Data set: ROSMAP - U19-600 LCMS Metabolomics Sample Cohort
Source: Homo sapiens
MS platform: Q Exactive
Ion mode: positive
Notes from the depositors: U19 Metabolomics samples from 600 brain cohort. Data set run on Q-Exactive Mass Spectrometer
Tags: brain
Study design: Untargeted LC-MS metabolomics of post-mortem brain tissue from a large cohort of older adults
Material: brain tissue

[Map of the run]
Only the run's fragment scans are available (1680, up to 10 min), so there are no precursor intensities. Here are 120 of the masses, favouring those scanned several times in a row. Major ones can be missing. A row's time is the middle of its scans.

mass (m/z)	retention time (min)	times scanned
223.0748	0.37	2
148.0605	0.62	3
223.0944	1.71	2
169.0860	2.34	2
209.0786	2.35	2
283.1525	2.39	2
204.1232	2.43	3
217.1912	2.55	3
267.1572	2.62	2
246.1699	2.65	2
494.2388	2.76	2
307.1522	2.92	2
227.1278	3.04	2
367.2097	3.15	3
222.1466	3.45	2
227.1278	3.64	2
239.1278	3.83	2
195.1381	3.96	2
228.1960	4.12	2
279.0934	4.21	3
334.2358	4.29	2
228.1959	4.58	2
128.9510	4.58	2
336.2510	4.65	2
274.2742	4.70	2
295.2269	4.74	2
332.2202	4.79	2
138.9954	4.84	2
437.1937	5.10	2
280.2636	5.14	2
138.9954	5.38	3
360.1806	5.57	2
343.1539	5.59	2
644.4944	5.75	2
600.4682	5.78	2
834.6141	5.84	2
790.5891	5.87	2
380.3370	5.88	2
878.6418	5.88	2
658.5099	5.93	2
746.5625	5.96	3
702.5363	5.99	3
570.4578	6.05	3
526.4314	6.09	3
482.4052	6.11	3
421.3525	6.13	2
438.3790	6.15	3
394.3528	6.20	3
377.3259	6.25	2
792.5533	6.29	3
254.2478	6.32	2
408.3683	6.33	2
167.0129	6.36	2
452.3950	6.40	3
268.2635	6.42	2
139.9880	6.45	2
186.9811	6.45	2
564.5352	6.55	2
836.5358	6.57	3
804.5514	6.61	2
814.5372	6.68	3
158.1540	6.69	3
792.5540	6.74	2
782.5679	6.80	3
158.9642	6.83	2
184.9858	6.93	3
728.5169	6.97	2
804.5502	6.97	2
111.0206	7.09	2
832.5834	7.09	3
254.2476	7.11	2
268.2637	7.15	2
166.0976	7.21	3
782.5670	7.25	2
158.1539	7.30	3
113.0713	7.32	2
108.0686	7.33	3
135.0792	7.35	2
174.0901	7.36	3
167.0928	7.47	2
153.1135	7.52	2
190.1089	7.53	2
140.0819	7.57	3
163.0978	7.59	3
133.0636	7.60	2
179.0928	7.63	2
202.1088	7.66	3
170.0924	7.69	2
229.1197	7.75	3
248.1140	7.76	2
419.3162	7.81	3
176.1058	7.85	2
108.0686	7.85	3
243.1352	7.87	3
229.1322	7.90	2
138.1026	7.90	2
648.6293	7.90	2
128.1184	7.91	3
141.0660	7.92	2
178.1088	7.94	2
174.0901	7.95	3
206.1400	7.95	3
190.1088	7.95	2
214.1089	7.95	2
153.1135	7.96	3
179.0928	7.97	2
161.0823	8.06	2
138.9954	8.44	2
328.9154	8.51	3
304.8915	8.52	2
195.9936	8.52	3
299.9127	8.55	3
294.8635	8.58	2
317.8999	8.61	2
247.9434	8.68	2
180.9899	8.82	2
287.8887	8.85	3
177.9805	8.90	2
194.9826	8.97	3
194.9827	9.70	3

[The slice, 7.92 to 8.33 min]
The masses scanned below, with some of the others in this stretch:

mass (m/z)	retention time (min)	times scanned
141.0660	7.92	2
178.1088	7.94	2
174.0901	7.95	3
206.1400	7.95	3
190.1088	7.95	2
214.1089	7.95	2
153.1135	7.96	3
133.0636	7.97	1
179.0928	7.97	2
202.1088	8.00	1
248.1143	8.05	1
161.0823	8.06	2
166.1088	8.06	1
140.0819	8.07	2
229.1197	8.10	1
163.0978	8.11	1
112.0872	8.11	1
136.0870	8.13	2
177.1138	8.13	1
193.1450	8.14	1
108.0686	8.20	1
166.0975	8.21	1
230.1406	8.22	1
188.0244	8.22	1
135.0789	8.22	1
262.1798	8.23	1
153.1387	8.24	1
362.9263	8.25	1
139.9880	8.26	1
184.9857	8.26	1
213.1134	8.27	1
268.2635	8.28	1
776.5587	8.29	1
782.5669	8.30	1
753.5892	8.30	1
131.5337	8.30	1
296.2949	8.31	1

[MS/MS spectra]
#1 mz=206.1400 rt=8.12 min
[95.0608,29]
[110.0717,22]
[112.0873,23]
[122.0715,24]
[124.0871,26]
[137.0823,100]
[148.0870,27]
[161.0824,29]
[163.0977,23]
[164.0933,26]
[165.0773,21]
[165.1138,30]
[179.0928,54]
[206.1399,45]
Tentative composition C10H16N5+. Estimated probability 0.68.
Peak assignments:
- m/z 206.1399 precursor
- m/z 165.1138 C8H13N4+ (C2H3N lost)
- m/z 164.0933 C7H10N5+ (C3H6 lost)
- m/z 163.0977 C8H11N4+ (C2H5N lost)
- m/z 161.0824 C8H9N4+ (C2H7N lost)
- m/z 148.0870 C8H10N3+ (C2H6N2 lost)
- m/z 137.0823 C6H9N4+ (C4H7N lost)
- m/z 124.0871 C6H10N3+ (C4H6N2 lost)
- m/z 122.0715 C6H8N3+ (C4H8N2 lost)
- m/z 112.0873 C5H10N3+ (C5H6N2 lost)
- m/z 110.0717 C5H8N3+ (C5H8N2 lost)
- m/z 95.0608 C5H7N2+ (C5H9N3 lost)

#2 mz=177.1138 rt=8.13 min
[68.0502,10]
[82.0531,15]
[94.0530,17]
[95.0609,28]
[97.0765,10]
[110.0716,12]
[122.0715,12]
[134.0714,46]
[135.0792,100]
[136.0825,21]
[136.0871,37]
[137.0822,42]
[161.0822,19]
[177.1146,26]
Tentative composition C9H13N4+. A better scan would help confirm this. Estimated probability 0.89.
Peak assignments:
- m/z 177.1146 precursor
- m/z 161.0822 C8H9N4+ (CH4 lost)
- m/z 137.0822 C6H9N4+ (C3H4 lost)
- m/z 136.0871 C7H10N3+ (C2H3N lost)
- m/z 135.0792 C7H9N3+•
- m/z 134.0714 C7H8N3+ (C2H5N lost)
- m/z 122.0715 C6H8N3+ (C3H5N lost)
- m/z 110.0716 C5H8N3+ (C4H5N lost)
- m/z 97.0765 C5H9N2+ (C4H4N2 lost)
- m/z 95.0609 C5H7N2+ (C4H6N2 lost)
- m/z 94.0530 C5H6N2+•
- m/z 68.0502 C4H6N+ (C5H7N3 lost)

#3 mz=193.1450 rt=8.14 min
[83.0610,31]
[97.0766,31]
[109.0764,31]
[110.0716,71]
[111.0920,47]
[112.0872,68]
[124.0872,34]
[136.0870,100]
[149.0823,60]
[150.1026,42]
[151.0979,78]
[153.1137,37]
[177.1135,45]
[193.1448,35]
Tentative composition C10H17N4+. The call may need more than this one scan. Estimated probability 0.64.
Peak assignments:
- m/z 193.1448 precursor
- m/z 153.1137 C7H13N4+ (C3H4 lost)
- m/z 151.0979 C7H11N4+ (C3H6 lost)
- m/z 150.1026 C8H12N3+ (C2H5N lost)
- m/z 149.0823 C7H9N4+ (C3H8 lost)
- m/z 136.0870 C7H10N3+ (C3H7N lost)
- m/z 124.0872 C6H10N3+ (C4H7N lost)
- m/z 112.0872 C5H10N3+ (C5H7N lost)
- m/z 111.0920 C6H11N2+ (C4H6N2 lost)
- m/z 110.0716 C5H8N3+ (C5H9N lost)
- m/z 109.0764 C6H9N2+ (C4H8N2 lost)
- m/z 97.0766 C5H9N2+ (C5H8N2 lost)
- m/z 83.0610 C4H7N2+ (C6H10N2 lost)

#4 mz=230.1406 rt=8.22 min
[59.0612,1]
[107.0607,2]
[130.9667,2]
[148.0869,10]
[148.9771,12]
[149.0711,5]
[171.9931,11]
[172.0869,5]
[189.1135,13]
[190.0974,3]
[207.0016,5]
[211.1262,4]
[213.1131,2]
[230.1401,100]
Composition C12H16N5+; not identified further. A better scan would help confirm this.

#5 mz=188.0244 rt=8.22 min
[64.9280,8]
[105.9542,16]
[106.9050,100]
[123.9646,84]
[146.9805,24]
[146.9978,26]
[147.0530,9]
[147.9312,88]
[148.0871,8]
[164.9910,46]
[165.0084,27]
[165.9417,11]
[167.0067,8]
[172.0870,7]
Unknown.

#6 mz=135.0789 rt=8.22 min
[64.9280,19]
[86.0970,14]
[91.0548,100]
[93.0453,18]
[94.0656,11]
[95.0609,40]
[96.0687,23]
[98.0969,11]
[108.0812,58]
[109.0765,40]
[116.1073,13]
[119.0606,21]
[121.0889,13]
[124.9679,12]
Small ions: 119.0606 C7H7N2+, 95.0609 C5H7N2+, 94.0656 C6H8N+, 93.0453 C5H5N2+, 91.0548 C7H7+.

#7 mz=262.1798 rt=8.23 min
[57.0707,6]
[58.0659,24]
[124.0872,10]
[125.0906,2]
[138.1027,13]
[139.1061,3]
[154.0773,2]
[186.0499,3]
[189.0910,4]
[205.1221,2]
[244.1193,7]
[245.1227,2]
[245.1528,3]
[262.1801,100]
Composition C16H24NO2+; not identified further. A better scan would help confirm this.

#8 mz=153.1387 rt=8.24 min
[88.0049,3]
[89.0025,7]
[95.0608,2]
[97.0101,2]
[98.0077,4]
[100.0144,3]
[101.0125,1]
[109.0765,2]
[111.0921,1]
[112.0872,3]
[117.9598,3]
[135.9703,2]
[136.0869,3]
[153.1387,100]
Composition C9H17N2+; not identified further. A better scan would help confirm this.

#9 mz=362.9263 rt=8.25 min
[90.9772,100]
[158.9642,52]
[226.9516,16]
Reads as salt cluster ion. Estimated probability 0.94.

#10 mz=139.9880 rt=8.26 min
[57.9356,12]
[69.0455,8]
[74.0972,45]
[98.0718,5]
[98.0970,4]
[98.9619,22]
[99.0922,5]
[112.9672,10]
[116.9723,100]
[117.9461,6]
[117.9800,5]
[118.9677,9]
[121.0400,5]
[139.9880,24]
Reads as inorganic or metal-containing ion. Estimated probability 0.80.

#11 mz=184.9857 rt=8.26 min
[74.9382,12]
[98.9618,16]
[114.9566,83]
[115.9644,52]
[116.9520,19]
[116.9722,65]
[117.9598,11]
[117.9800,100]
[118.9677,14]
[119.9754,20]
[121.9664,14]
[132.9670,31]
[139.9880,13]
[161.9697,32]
Reads as inorganic or metal-containing ion. Estimated probability 0.80.

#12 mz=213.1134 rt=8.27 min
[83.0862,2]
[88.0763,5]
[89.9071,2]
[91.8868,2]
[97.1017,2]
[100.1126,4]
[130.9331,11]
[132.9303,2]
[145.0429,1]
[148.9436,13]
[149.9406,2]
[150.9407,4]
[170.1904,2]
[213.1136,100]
Tentative composition C12H13N4+. This ion alone may not settle the call.

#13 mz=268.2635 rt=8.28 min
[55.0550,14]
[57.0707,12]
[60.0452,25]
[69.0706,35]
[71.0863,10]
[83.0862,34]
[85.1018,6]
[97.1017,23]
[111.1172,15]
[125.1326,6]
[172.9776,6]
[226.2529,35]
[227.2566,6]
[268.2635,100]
Tentative composition C17H34NO+. Estimated probability 0.88.
Peak assignments:
- m/z 268.2635 precursor
- m/z 226.2529 C15H32N+ (C2H2O lost)
- m/z 125.1326 C9H17+ (C8H17NO lost)
- m/z 111.1172 C8H15+ (C9H19NO lost)
- m/z 97.1017 C7H13+ (C10H21NO lost)
- m/z 85.1018 C6H13+ (C11H21NO lost)
- m/z 83.0862 C6H11+ (C11H23NO lost)
- m/z 71.0863 C5H11+ (C12H23NO lost)
- m/z 69.0706 C5H9+ (C12H25NO lost)
- m/z 60.0452 C2H6NO+
- m/z 57.0707 C4H9+
- m/z 55.0550 C4H7+

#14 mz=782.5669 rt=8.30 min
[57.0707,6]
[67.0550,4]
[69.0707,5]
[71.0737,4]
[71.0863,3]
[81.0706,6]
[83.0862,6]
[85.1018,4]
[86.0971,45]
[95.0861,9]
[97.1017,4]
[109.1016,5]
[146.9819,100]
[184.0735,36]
Likely formula C42H82NO8P ([M+Na]+, ion C42H82NNaO8P+). Estimated probability 0.74. Likely class: Glycerophospholipids.
Peak assignments:
- m/z 146.9819 C2H5NaO4P+
- m/z 109.1016 C8H13+
- m/z 97.1017 C7H13+
- m/z 95.0861 C7H11+
- m/z 86.0971 C5H12N+
- m/z 83.0862 C6H11+
- m/z 81.0706 C6H9+
- m/z 69.0707 C5H9+
- m/z 67.0550 C5H7+
- m/z 57.0707 C4H9+

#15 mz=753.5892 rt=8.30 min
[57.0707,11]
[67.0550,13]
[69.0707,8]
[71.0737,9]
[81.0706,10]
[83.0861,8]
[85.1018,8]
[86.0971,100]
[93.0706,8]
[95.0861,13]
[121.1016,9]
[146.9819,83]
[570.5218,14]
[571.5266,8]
A weak lead: SM 36:1;O2, C41H83N2O6P, [M+Na]+. Estimated probability 0.53.
Peak assignments:
- m/z 146.9819 C2H5NaO4P+
- m/z 121.1016 C9H13+
- m/z 95.0861 C7H11+
- m/z 93.0706 C7H9+
- m/z 86.0971 C5H12N+
- m/z 85.1018 C6H13+
- m/z 83.0861 C6H11+
- m/z 81.0706 C6H9+
- m/z 69.0707 C5H9+
- m/z 67.0550 C5H7+
- m/z 57.0707 C4H9+

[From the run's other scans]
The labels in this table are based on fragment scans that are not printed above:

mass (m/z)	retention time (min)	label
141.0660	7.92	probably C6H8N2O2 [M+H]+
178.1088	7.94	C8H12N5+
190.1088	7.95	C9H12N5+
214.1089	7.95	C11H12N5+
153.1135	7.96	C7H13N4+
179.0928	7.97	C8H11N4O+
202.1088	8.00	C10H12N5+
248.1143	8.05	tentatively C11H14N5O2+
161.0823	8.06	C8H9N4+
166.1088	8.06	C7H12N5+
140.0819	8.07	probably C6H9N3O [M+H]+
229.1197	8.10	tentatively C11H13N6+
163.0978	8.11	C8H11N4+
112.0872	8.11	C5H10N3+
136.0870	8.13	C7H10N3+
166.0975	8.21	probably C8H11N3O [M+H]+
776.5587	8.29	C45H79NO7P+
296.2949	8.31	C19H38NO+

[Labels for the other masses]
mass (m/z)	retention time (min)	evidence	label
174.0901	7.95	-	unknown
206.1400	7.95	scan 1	tentatively C10H16N5+
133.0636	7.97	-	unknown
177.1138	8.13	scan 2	tentatively C9H13N4+
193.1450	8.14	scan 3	tentatively C10H17N4+
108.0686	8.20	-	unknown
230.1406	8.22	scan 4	probably C12H16N5+
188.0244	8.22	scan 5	unknown
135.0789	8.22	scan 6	unknown
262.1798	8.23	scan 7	probably C16H24NO2+
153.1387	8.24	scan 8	probably C9H17N2+
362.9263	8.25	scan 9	probably a salt cluster ion
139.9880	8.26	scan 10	probably an inorganic or metal-containing ion
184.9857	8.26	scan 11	probably an inorganic or metal-containing ion
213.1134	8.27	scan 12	tentatively C12H13N4+
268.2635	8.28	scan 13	tentatively C17H34NO+
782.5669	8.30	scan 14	probably C42H82NO8P [M+Na]+
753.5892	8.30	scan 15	tentatively SM 36:1;O2, C41H83N2O6P [M+Na]+
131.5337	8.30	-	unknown